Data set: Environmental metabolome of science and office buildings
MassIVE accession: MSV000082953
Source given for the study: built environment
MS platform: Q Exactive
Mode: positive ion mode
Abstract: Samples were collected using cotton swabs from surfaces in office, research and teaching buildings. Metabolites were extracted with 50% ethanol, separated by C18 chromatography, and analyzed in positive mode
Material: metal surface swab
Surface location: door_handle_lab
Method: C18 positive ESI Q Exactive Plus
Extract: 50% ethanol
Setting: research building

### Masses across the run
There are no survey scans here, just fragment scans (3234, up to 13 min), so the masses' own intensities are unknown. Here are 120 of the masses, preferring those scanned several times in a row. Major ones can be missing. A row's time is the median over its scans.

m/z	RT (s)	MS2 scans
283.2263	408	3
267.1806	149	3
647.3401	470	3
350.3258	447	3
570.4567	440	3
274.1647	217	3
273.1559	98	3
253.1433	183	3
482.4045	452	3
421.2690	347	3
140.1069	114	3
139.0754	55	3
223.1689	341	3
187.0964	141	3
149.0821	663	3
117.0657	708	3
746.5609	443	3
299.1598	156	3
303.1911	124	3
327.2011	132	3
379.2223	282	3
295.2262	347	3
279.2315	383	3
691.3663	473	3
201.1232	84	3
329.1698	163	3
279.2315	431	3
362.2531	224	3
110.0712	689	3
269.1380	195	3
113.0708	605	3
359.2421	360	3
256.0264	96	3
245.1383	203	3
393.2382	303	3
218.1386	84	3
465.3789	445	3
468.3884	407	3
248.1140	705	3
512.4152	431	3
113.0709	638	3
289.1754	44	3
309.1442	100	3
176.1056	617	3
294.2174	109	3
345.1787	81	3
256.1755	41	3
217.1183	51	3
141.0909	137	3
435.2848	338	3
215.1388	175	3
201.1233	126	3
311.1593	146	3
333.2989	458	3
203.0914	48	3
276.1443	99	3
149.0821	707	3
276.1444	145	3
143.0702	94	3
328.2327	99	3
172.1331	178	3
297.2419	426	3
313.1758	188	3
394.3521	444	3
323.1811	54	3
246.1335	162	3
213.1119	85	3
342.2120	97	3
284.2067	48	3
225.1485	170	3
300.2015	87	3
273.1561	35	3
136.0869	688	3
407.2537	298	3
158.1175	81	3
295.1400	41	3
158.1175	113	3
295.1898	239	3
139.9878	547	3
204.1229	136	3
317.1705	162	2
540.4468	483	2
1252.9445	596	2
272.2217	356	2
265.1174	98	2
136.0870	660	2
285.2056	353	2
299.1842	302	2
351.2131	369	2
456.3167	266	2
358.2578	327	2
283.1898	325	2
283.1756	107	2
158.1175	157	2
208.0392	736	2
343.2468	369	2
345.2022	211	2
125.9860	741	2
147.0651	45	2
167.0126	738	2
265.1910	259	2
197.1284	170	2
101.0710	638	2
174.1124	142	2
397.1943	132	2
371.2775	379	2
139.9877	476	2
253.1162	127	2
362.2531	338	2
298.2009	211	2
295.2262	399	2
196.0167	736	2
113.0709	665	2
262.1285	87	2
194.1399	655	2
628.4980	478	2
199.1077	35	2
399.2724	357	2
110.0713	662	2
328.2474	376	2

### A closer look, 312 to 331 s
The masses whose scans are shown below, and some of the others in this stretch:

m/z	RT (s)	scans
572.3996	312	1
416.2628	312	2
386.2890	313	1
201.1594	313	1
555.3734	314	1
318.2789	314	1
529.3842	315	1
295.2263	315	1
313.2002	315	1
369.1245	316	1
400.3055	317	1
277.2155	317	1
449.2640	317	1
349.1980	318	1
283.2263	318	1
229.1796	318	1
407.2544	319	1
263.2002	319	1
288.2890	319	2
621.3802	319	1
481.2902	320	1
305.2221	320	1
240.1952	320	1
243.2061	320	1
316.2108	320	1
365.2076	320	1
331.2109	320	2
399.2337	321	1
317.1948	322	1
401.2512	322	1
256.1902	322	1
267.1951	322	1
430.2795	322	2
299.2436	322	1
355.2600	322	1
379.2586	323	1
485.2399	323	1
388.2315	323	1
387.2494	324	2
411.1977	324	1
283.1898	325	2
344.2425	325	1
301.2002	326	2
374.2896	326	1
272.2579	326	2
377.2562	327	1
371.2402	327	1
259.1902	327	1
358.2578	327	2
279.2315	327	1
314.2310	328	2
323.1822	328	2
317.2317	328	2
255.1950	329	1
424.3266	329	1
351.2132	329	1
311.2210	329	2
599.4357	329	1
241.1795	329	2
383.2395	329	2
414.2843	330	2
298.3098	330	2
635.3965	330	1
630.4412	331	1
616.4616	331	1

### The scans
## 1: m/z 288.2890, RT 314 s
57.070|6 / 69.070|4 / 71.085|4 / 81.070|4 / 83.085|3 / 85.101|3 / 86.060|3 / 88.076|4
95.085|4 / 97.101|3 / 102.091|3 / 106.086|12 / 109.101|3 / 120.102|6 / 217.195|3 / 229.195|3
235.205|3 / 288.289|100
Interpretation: Ion formula probably C17H38NO2+. Confidence 0.68.
Peaks:
  m/z 57.070 C4H9+
  m/z 69.070 C5H9+
  m/z 71.085 C5H11+
  m/z 81.070 C6H9+
  m/z 83.085 C6H11+
  m/z 85.101 C6H13+
  m/z 86.060 C4H8NO+
  m/z 88.076 C4H10NO+
  m/z 95.085 C7H11+
  m/z 97.101 C7H13+
  m/z 102.091 C5H12NO+
  m/z 106.086 C4H12NO2+
  m/z 109.101 C8H13+
  m/z 120.102 C5H14NO2+
  m/z 288.289 C17H38NO2+ (precursor)

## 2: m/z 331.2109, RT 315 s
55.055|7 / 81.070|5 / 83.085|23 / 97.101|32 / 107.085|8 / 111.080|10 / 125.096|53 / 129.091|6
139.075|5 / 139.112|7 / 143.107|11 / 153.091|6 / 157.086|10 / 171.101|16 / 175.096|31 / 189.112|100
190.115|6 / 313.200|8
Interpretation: C17H31O6+; most likely C17H30O6 as [M+H]+. No structure assigned. Confidence 0.96.
Possible structures for C17H30O6 [M+H]+ (probability):
  O=C(O)CCCCCCCOC(=O)CCCCCCCC(=O)O (in silico): 10%
  not listed: 90%
Peaks:
  m/z 55.055 C4H7+
  m/z 81.070 C6H9+
  m/z 83.085 C6H11+
  m/z 97.101 C7H13+
  m/z 107.085 C8H11+
  m/z 111.080 C7H11O+
  m/z 125.096 C8H13O+
  m/z 129.091 C7H13O2+
  m/z 139.075 C8H11O2+
  m/z 139.112 C9H15O+
  m/z 143.107 C8H15O2+
  m/z 153.091 C9H13O2+
  m/z 157.086 C8H13O3+
  m/z 171.101 C9H15O3+
  m/z 175.096 C8H15O4+
  m/z 189.112 C9H17O4+
  m/z 313.200 C17H29O5+ (loss of H2O)

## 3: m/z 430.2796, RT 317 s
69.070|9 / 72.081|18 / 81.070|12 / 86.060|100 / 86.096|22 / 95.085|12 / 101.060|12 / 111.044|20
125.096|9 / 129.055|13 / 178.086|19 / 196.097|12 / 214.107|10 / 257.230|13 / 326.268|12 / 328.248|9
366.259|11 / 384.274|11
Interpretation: C22H40NO7+; most likely C22H39NO7 as [M+H]+. No structure assigned. Confidence 0.84.
Peaks:
  m/z 69.070 C5H9+
  m/z 72.081 C4H10N+
  m/z 81.070 C6H9+
  m/z 86.060 C4H8NO+
  m/z 86.096 C5H12N+
  m/z 95.085 C7H11+
  m/z 101.060 C5H9O2+
  m/z 111.044 C6H7O2+
  m/z 125.096 C8H13O+
  m/z 129.055 C6H9O3+
  m/z 178.086 C10H12NO2+
  m/z 196.097 C10H14NO3+
  m/z 214.107 C10H16NO4+
  m/z 326.268 C19H36NO3+
  m/z 328.248 C18H34NO4+
  m/z 384.274 C21H38NO5+ (loss of CH2O2)

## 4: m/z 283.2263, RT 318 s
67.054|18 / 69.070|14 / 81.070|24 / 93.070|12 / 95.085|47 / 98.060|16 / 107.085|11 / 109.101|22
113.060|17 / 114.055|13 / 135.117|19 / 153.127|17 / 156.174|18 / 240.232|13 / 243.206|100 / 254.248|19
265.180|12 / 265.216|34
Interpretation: Ion formula C17H31O3+; adduct and structure open. Confidence 0.95.
Peaks:
  m/z 67.054 C5H7+
  m/z 69.070 C5H9+
  m/z 81.070 C6H9+
  m/z 93.070 C7H9+
  m/z 95.085 C7H11+
  m/z 107.085 C8H11+
  m/z 109.101 C8H13+
  m/z 113.060 C6H9O2+
  m/z 135.117 C10H15+
  m/z 153.127 C10H17O+
  m/z 265.216 C17H29O2+ (loss of H2O)

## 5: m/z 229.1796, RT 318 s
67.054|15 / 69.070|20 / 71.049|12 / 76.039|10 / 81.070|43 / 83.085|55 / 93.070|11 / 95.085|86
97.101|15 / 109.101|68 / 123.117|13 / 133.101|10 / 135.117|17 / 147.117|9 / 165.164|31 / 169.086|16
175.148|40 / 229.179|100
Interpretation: C13H25O3+; most likely C13H24O3 as [M+H]+. No structure assigned. Confidence 0.88.
Possible structures for C13H24O3 [M+H]+ (probability):
  12-keto tridecanoic acid, CC(=O)CCCCCCCCCCC(=O)O: 15%
  not listed: 85%
Peaks:
  m/z 67.054 C5H7+
  m/z 69.070 C5H9+
  m/z 71.049 C4H7O+
  m/z 81.070 C6H9+
  m/z 83.085 C6H11+
  m/z 93.070 C7H9+
  m/z 95.085 C7H11+
  m/z 97.101 C7H13+
  m/z 109.101 C8H13+
  m/z 123.117 C9H15+
  m/z 133.101 C10H13+
  m/z 135.117 C10H15+
  m/z 147.117 C11H15+
  m/z 165.164 C12H21+ (loss of CH2O2 + H2O)
  m/z 175.148 C13H19+ (loss of 3 H2O)
  m/z 229.179 C13H25O3+ (precursor)

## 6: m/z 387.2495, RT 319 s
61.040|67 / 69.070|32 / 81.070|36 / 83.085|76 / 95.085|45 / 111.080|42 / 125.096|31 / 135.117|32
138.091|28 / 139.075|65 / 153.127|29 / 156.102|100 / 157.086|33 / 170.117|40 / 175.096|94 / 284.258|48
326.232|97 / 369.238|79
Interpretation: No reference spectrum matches. Formula candidates: C19H35N2O6+, score 0.78. If right, neutral C19H34N2O6, [M+H]+. Assuming C19H35N2O6+: fragments: 369.238 C19H33N2O5+, 326.232 C18H32NO4+, 284.258 C17H34NO2+, 175.096 C8H15O4+, 170.117 C9H16NO2+, 157.086 C8H13O3+, 156.102 C8H14NO2+, 153.127 C10H17O+, 139.075 C8H11O2+, 138.091 C8H12NO+, 135.117 C10H15+, 125.096 C8H13O+, 111.080 C7H11O+, 95.085 C7H11+, 83.085 C6H11+, 81.070 C6H9+, 69.070 C5H9+. Mass differences fit H2O to 369.238.

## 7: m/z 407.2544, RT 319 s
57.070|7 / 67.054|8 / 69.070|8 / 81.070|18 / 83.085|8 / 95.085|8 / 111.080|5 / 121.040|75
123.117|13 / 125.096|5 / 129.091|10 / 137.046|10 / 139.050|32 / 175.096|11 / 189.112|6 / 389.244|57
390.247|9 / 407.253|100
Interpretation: C22H35N2O5+; most likely C22H34N2O5 as [M+H]+. No structure assigned. Confidence 0.80.
Possible structures for C22H34N2O5 [M+H]+ (probability):
  O=C(O)CCCCCCCCCCCCCCC(=O)Nc1ncccc1C(=O)O (in silico): 18%
  not listed: 82%
Peaks:
  m/z 57.070 C4H9+
  m/z 67.054 C5H7+
  m/z 69.070 C5H9+
  m/z 81.070 C6H9+
  m/z 83.085 C6H11+
  m/z 95.085 C7H11+
  m/z 111.080 C7H11O+
  m/z 121.040 C6H5N2O+
  m/z 123.117 C9H15+
  m/z 125.096 C8H13O+
  m/z 129.091 C7H13O2+
  m/z 139.050 C6H7N2O2+
  m/z 175.096 C8H15O4+
  m/z 189.112 C9H17O4+
  m/z 389.244 C22H33N2O4+ (loss of H2O)
  m/z 407.253 C22H35N2O5+ (precursor)

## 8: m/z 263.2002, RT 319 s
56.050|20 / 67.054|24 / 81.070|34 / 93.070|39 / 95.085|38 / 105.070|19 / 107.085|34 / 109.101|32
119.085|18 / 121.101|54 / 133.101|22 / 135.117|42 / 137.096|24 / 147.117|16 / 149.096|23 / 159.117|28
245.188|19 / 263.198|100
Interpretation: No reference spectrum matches. No formula scored well. Fragments with one fitting formula: 159.117 C12H15+, 149.096 C10H13O+, 147.117 C11H15+, 137.096 C9H13O+, 135.117 C10H15+, 133.101 C10H13+, 121.101 C9H13+, 119.085 C9H11+, 109.101 C8H13+, 107.085 C8H11+, 105.070 C8H9+, 95.085 C7H11+, 93.070 C7H9+, 81.070 C6H9+, 67.054 C5H7+, 56.050 C3H6N+.

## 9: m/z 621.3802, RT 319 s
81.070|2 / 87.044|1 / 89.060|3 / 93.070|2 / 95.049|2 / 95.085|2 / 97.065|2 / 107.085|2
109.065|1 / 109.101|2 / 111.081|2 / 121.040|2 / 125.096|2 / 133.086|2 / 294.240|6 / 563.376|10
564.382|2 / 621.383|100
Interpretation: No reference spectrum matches. No formula scored well. Fragments with one fitting formula: 133.086 C6H13O3+, 125.096 C8H13O+, 111.081 C7H11O+, 109.101 C8H13+, 109.065 C7H9O+, 107.085 C8H11+, 97.065 C6H9O+, 95.085 C7H11+, 95.049 C6H7O+, 93.070 C7H9+, 89.060 C4H9O2+, 87.044 C4H7O2+, 81.070 C6H9+.

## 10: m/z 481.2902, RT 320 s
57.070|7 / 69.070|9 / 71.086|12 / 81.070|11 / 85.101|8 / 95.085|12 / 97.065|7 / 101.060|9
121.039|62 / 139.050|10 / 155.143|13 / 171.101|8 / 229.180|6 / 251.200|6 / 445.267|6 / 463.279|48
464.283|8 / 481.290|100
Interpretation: Precursor ion composition C25H41N2O7+; no structure assigned.
Peaks:
  m/z 57.070 C4H9+
  m/z 69.070 C5H9+
  m/z 71.086 C5H11+
  m/z 81.070 C6H9+
  m/z 85.101 C6H13+
  m/z 95.085 C7H11+
  m/z 97.065 C6H9O+
  m/z 101.060 C5H9O2+
  m/z 121.039 C6H5N2O+
  m/z 139.050 C6H7N2O2+
  m/z 155.143 C10H19O+
  m/z 171.101 C9H15O3+
  m/z 229.180 C13H25O3+
  m/z 251.200 C16H27O2+
  m/z 463.279 C25H39N2O6+ (loss of H2O)
  m/z 481.290 C25H41N2O7+ (precursor)

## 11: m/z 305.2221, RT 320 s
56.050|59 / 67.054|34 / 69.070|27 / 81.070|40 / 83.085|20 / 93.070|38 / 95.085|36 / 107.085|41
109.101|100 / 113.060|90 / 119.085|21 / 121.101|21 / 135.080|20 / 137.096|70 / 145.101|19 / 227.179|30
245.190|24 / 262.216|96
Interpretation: Ion formula probably C18H29N2O2+. Confidence 0.58.
Peaks:
  m/z 56.050 C3H6N+
  m/z 67.054 C5H7+
  m/z 69.070 C5H9+
  m/z 81.070 C6H9+
  m/z 83.085 C6H11+
  m/z 93.070 C7H9+
  m/z 95.085 C7H11+
  m/z 107.085 C8H11+
  m/z 109.101 C8H13+
  m/z 113.060 C6H9O2+
  m/z 119.085 C9H11+
  m/z 121.101 C9H13+
  m/z 135.080 C9H11O+
  m/z 137.096 C9H13O+
  m/z 145.101 C11H13+
  m/z 227.179 C17H23+ (loss of CH6N2O2)
  m/z 245.190 C17H25O+ (loss of CH4N2O)
  m/z 262.216 C17H28NO+ (loss of HNCO)

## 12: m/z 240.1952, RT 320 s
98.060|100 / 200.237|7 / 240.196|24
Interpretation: Ion formula C14H26NO2+; adduct and structure open. Confidence 0.99.
Peaks:
  m/z 98.060 C5H8NO+
  m/z 240.196 C14H26NO2+ (precursor)

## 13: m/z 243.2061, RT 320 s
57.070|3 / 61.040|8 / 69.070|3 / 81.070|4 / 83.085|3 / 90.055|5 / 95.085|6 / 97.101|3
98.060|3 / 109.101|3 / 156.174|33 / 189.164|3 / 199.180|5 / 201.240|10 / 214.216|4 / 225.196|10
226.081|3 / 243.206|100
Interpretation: Ion formula probably C13H27N2O2+. Confidence 0.59.
Peaks:
  m/z 57.070 C4H9+
  m/z 69.070 C5H9+
  m/z 81.070 C6H9+
  m/z 83.085 C6H11+
  m/z 90.055 C3H8NO2+
  m/z 95.085 C7H11+
  m/z 97.101 C7H13+
  m/z 98.060 C5H8NO+
  m/z 109.101 C8H13+
  m/z 156.174 C10H22N+ (loss of C3H5NO2)
  m/z 199.180 C11H23N2O+ (loss of C2H4O)
  m/z 225.196 C13H25N2O+ (loss of H2O)
  m/z 243.206 C13H27N2O2+ (precursor)

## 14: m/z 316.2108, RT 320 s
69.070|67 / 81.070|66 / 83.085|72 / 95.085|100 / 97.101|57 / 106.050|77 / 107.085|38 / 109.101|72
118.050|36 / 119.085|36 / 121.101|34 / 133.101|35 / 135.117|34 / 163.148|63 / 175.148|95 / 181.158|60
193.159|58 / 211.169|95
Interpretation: Ion formula probably C16H30NO5+. Confidence 0.90.
Peaks:
  m/z 69.070 C5H9+
  m/z 81.070 C6H9+
  m/z 83.085 C6H11+
  m/z 95.085 C7H11+
  m/z 97.101 C7H13+
  m/z 106.050 C3H8NO3+
  m/z 107.085 C8H11+
  m/z 109.101 C8H13+
  m/z 118.050 C4H8NO3+
  m/z 119.085 C9H11+
  m/z 121.101 C9H13+
  m/z 133.101 C10H13+
  m/z 135.117 C10H15+
  m/z 163.148 C12H19+
  m/z 175.148 C13H19+
  m/z 181.158 C12H21O+
  m/z 193.159 C13H21O+
  m/z 211.169 C13H23O2+

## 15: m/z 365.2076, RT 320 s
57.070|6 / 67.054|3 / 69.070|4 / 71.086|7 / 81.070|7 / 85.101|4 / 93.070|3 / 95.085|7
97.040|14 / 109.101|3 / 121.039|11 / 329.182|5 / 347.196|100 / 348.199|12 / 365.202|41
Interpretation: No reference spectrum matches. Formula candidates: C19H29N2O5+, score 0.79. If right, neutral C19H28N2O5, [M+H]+. Assuming C19H29N2O5+: peaks explained: 347.196 C19H27N2O4+, 121.039 C6H5N2O+, 97.040 C4H5N2O+, 95.085 C7H11+, 81.070 C6H9+, 71.086 C5H11+, 57.070 C4H9+.

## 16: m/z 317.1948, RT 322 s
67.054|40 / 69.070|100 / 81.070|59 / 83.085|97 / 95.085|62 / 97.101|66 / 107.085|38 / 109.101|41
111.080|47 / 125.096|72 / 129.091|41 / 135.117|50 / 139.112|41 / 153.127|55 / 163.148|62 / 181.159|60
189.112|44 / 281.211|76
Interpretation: C16H29O6+; most likely C16H28O6 as [M+H]+. No structure assigned. Confidence 0.83. Likely class: Fatty Acyls. This scan alone may not settle the call.
Possible structures for C16H28O6 [M+H]+ (probability):
  12-(3-carboxypropanoyloxy)dodecanoic acid, O=C(O)CCCCCCCCCCCOC(=O)CCC(=O)O: 16%
  not listed: 84%
Peaks:
  m/z 67.054 C5H7+
  m/z 69.070 C5H9+
  m/z 81.070 C6H9+
  m/z 83.085 C6H11+
  m/z 95.085 C7H11+
  m/z 97.101 C7H13+
  m/z 107.085 C8H11+
  m/z 109.101 C8H13+
  m/z 111.080 C7H11O+
  m/z 125.096 C8H13O+
  m/z 129.091 C7H13O2+
  m/z 135.117 C10H15+
  m/z 139.112 C9H15O+
  m/z 153.127 C10H17O+
  m/z 163.148 C12H19+
  m/z 181.159 C12H21O+
  m/z 189.112 C9H17O4+

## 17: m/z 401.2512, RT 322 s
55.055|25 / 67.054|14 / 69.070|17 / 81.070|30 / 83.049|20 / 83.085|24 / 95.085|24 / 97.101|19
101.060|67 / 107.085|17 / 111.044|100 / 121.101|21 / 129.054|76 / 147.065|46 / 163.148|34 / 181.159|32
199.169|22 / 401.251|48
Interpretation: Ion formula C21H37O7+; adduct and structure open. Confidence 0.95.
Peaks:
  m/z 55.055 C4H7+
  m/z 67.054 C5H7+
  m/z 69.070 C5H9+
  m/z 81.070 C6H9+
  m/z 83.049 C5H7O+
  m/z 83.085 C6H11+
  m/z 95.085 C7H11+
  m/z 97.101 C7H13+
  m/z 101.060 C5H9O2+
  m/z 107.085 C8H11+
  m/z 111.044 C6H7O2+
  m/z 121.101 C9H13+
  m/z 129.054 C6H9O3+
  m/z 147.065 C6H11O4+
  m/z 163.148 C12H19+
  m/z 181.159 C12H21O+
  m/z 199.169 C12H23O2+
  m/z 401.251 C21H37O7+ (precursor)

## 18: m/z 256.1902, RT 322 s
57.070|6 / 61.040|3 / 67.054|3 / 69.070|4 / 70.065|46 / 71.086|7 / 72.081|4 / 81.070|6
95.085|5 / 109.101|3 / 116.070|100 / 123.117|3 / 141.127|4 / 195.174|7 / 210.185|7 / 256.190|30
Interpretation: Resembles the [M+H]+ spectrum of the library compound (CCCCCCCCC(=O)NC(CCC)C(=O)O, m/z 258.2064); the precursor differs by -H2. Likely C14H25NO3, observed as [M+H]+. Probably two fewer hydrogens (one more ring or double bond); the site is not known. The link is tentative.
Peaks:
  m/z 57.070 C4H9+
  m/z 67.054 C5H7+
  m/z 69.070 C5H9+
  m/z 70.065 C4H8N+
  m/z 71.086 C5H11+
  m/z 72.081 C4H10N+
  m/z 81.070 C6H9+
  m/z 95.085 C7H11+
  m/z 109.101 C8H13+
  m/z 116.070 C5H10NO2+
  m/z 123.117 C9H15+
  m/z 141.127 C9H17O+
  m/z 210.185 C13H24NO+ (loss of CH2O2)
  m/z 256.190 C14H26NO3+ (precursor)

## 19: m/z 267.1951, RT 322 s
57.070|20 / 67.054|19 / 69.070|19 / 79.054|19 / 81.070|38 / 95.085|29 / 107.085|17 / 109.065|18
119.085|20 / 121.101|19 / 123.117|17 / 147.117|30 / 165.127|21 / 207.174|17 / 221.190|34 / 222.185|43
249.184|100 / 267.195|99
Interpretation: Ion formula C16H27O3+; adduct and structure open. Confidence 1.00.
Possible structures for C16H26O3 [M+H]+ (probability):
  COC(=O)C=C(C)CCC=C(C)CCC1OC1(C)C: 8%
  not listed: 92%
Peaks:
  m/z 57.070 C4H9+
  m/z 67.054 C5H7+
  m/z 69.070 C5H9+
  m/z 79.054 C6H7+
  m/z 81.070 C6H9+
  m/z 95.085 C7H11+
  m/z 107.085 C8H11+
  m/z 109.065 C7H9O+
  m/z 119.085 C9H11+
  m/z 121.101 C9H13+
  m/z 123.117 C9H15+
  m/z 147.117 C11H15+
  m/z 165.127 C11H17O+
  m/z 207.174 C14H23O+ (loss of C2H4O2)
  m/z 221.190 C15H25O+ (loss of CH2O2)
  m/z 249.184 C16H25O2+ (loss of H2O)
  m/z 267.195 C16H27O3+ (precursor)

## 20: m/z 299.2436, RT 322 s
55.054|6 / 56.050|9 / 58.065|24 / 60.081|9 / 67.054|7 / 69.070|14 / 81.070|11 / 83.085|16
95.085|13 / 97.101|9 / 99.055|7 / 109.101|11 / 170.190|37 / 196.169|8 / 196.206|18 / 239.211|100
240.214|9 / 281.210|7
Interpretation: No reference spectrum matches. Formula candidates: C15H31N4O2+, score 0.39. Fragments with one fitting formula: 170.190 C11H24N+, 99.055 C4H7N2O+, 97.101 C7H13+, 95.085 C7H11+, 83.085 C6H11+, 81.070 C6H9+, 69.070 C5H9+, 67.054 C5H7+, 60.081 C3H10N+, 58.065 C3H8N+, 56.050 C3H6N+, 55.054 C4H7+.

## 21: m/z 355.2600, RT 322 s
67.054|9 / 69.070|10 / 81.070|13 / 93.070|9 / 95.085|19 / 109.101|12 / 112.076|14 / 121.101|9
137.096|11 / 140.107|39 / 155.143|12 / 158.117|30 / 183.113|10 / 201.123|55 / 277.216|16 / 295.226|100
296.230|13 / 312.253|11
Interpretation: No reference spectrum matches. Formula candidates: C19H35N2O4+, score 0.81. If right, neutral C19H34N2O4, [M+H]+. Assuming C19H35N2O4+: peaks explained: 312.253 C18H34NO3+, 295.226 C18H31O3+, 277.216 C18H29O2+, 201.123 C9H17N2O3+, 183.113 C9H15N2O2+, 158.117 C8H16NO2+, 155.143 C10H19O+, 140.107 C8H14NO+, 137.096 C9H13O+, 121.101 C9H13+, 112.076 C6H10NO+, 109.101 C8H13+, 95.085 C7H11+, 93.070 C7H9+, 81.070 C6H9+, 69.070 C5H9+, 67.054 C5H7+.

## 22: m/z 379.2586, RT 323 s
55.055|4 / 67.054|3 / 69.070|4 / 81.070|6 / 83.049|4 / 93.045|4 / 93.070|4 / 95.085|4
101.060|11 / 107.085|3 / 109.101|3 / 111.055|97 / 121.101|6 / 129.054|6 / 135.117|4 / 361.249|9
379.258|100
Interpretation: Ion formula probably C21H35N2O4+. Confidence 0.53.
Peaks:
  m/z 55.055 C4H7+
  m/z 69.070 C5H9+
  m/z 81.070 C6H9+
  m/z 83.049 C5H7O+
  m/z 93.045 C5H5N2+
  m/z 93.070 C7H9+
  m/z 95.085 C7H11+
  m/z 101.060 C5H9O2+
  m/z 111.055 C5H7N2O+
  m/z 121.101 C9H13+
  m/z 129.054 C6H9O3+
  m/z 361.249 C21H33N2O3+ (loss of H2O)
  m/z 379.258 C21H35N2O4+ (precursor)

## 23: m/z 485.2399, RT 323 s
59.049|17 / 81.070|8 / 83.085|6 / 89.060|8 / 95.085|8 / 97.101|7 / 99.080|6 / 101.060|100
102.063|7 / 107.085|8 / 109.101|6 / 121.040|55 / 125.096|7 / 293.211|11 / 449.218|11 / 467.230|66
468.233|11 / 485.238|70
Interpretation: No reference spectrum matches. Formula candidates: C25H33N4O6+, score 0.16. Mass differences fit H2O to 467.230, 2 H2O to 449.218. Fragments with one fitting formula: 125.096 C8H13O+, 109.101 C8H13+, 107.085 C8H11+, 101.060 C5H9O2+, 99.080 C6H11O+, 97.101 C7H13+, 95.085 C7H11+, 89.060 C4H9O2+, 83.085 C6H11+, 81.070 C6H9+, 59.049 C3H7O+.

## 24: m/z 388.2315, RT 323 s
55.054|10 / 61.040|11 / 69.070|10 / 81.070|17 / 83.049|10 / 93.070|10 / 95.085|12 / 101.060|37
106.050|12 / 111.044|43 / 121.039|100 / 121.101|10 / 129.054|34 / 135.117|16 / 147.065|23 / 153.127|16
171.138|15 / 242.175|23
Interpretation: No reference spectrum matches. No formula scored well. Mass differences fit C6H10O4 to 242.175. Fragments with one fitting formula: 171.138 C10H19O2+, 153.127 C10H17O+, 147.065 C6H11O4+, 135.117 C10H15+, 129.054 C6H9O3+, 121.101 C9H13+, 111.044 C6H7O2+, 106.050 C3H8NO3+, 101.060 C5H9O2+, 95.085 C7H11+, 93.070 C7H9+, 83.049 C5H7O+, 81.070 C6H9+, 69.070 C5H9+, 55.054 C4H7+.

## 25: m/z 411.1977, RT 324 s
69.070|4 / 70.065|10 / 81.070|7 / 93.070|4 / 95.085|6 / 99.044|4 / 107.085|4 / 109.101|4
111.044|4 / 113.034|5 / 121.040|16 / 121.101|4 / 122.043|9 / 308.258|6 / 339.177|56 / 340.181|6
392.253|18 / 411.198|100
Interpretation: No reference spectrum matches. No formula scored well. Fragments with one fitting formula: 121.101 C9H13+, 113.034 C4H5N2O2+, 111.044 C6H7O2+, 109.101 C8H13+, 107.085 C8H11+, 99.044 C5H7O2+, 95.085 C7H11+, 93.070 C7H9+, 81.070 C6H9+, 70.065 C4H8N+, 69.070 C5H9+.

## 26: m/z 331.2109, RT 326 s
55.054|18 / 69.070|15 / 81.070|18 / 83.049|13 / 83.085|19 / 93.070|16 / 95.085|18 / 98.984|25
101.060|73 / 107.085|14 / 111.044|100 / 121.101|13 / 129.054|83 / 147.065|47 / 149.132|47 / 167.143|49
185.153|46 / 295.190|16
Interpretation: C17H31O6+; most likely C17H30O6 as [M+H]+. No structure assigned. Confidence 0.98.
Possible structures for C17H30O6 [M+H]+ (probability):
  O=C(O)CCCCCCCCCCOC(=O)CCCCC(=O)O (in silico): 8%
  CCCCCCCCC(CC(=O)O)OC(=O)CCCCC(=O)O (in silico): 3%
  not listed: 89%
Peaks:
  m/z 55.054 C4H7+
  m/z 69.070 C5H9+
  m/z 81.070 C6H9+
  m/z 83.049 C5H7O+
  m/z 83.085 C6H11+
  m/z 93.070 C7H9+
  m/z 95.085 C7H11+
  m/z 101.060 C5H9O2+
  m/z 107.085 C8H11+
  m/z 111.044 C6H7O2+
  m/z 121.101 C9H13+
  m/z 129.054 C6H9O3+
  m/z 147.065 C6H11O4+
  m/z 149.132 C11H17+
  m/z 167.143 C11H19O+
  m/z 185.153 C11H21O2+
  m/z 295.190 C17H27O4+ (loss of 2 H2O)

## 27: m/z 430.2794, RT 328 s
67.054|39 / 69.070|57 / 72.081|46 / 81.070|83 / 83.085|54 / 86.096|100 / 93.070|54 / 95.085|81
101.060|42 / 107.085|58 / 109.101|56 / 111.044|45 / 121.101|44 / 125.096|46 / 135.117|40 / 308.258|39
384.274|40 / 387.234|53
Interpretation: C22H40NO7+; most likely C22H39NO7 as [M+H]+. No structure assigned. Confidence 0.81.
Peaks:
  m/z 67.054 C5H7+
  m/z 69.070 C5H9+
  m/z 72.081 C4H10N+
  m/z 81.070 C6H9+
  m/z 83.085 C6H11+
  m/z 86.096 C5H12N+
  m/z 93.070 C7H9+
  m/z 95.085 C7H11+
  m/z 101.060 C5H9O2+
  m/z 107.085 C8H11+
  m/z 109.101 C8H13+
  m/z 111.044 C6H7O2+
  m/z 121.101 C9H13+
  m/z 125.096 C8H13O+
  m/z 135.117 C10H15+
  m/z 308.258 C19H34NO2+
  m/z 384.274 C21H38NO5+ (loss of CH2O2)

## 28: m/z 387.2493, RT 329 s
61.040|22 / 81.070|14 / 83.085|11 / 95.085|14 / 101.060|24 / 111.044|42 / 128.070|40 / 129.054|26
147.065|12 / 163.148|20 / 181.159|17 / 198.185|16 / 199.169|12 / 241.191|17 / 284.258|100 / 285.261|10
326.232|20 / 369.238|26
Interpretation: Ion formula probably C19H35N2O6+. The call may need more than this one scan. Confidence 0.70.
Possible structures for C19H34N2O6 [M+H]+ (probability):
  O=C(NC1CCC(CC2CCC(NC(=O)OCCO)CC2)CC1)OCCO: 44%
  not listed: 56%
Peaks:
  m/z 81.070 C6H9+
  m/z 83.085 C6H11+
  m/z 95.085 C7H11+
  m/z 101.060 C5H9O2+
  m/z 111.044 C6H7O2+
  m/z 128.070 C6H10NO2+
  m/z 129.054 C6H9O3+
  m/z 147.065 C6H11O4+
  m/z 163.148 C12H19+
  m/z 181.159 C12H21O+
  m/z 198.185 C12H24NO+
  m/z 199.169 C12H23O2+
  m/z 241.191 C13H25N2O2+
  m/z 284.258 C17H34NO2+
  m/z 326.232 C18H32NO4+ (loss of CH3NO2)
  m/z 369.238 C19H33N2O5+ (loss of H2O)

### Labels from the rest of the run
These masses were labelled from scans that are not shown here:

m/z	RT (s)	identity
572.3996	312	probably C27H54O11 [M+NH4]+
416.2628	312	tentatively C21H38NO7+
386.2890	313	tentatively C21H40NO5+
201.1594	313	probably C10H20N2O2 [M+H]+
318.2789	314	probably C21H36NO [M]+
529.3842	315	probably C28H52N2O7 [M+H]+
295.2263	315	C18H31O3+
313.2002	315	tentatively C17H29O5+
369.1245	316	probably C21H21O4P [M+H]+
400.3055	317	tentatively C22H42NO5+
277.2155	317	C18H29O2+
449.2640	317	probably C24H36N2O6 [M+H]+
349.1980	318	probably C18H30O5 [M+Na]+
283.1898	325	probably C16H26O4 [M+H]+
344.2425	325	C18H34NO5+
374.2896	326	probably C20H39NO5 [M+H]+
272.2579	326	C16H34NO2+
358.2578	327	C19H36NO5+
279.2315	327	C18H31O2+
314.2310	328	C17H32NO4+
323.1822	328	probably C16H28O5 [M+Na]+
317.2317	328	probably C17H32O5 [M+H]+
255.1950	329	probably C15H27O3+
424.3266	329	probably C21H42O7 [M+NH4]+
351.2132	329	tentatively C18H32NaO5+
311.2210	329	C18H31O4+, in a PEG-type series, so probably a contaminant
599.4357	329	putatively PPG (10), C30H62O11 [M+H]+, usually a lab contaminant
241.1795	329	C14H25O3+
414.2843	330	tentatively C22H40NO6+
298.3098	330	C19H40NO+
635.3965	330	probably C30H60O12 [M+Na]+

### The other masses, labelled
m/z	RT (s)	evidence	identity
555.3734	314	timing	probably [M+H]+ of the molecule that gives 572.3996 (C27H54O11)
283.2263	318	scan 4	C17H31O3+
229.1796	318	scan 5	probably C13H24O3 [M+H]+
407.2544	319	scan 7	probably C22H34N2O5 [M+H]+
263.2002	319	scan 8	unknown
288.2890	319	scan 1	tentatively C17H38NO2+
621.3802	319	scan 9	unknown
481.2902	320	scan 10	C25H41N2O7+
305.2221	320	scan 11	tentatively C18H29N2O2+
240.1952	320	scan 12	C14H26NO2+
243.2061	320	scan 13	tentatively C13H27N2O2+
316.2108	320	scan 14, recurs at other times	tentatively C16H30NO5+ (perhaps background, or a peak's tail)
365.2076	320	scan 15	unknown
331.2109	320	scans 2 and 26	probably C17H30O6 [M+H]+
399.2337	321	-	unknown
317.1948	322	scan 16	probably C16H28O6 [M+H]+
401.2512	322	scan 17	C21H37O7+
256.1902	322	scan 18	probably C14H25NO3 [M+H]+
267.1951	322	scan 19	C16H27O3+, in a PEG-type series, so probably a contaminant
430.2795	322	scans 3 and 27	probably C22H39NO7 [M+H]+
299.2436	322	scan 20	unknown
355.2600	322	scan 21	unknown
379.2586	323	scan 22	tentatively C21H35N2O4+
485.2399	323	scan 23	unknown
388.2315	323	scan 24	unknown
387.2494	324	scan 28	tentatively C19H35N2O6+
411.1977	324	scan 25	unknown
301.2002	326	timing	probably [M+H]+ of the molecule that gives 323.1822 (C16H28O5)
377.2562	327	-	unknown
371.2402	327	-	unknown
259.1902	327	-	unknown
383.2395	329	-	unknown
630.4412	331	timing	probably [M+NH4]+ of the molecule that gives 635.3965 (C30H60O12)
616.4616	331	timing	probably [M+NH4]+ of the molecule that gives 599.4357 (putatively PPG (10)), usually a lab contaminant

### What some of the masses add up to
- At 312 s, 2 masses probably come from one molecule, C27H54O11: 572.3996 [M+NH4]+ and 555.3734 [M+H]+.
- At 328 s, 2 masses probably come from one molecule, C16H28O5: 323.1822 [M+Na]+ and 301.2002 [M+H]+.
- At 329 s, 2 masses probably come from one molecule, putatively PPG (10) (C30H62O11), usually a lab contaminant: 599.4357 [M+H]+ and 616.4616 [M+NH4]+.
- At 330 s, 2 masses probably come from one molecule, C30H60O12: 635.3965 [M+Na]+ and 630.4412 [M+NH4]+.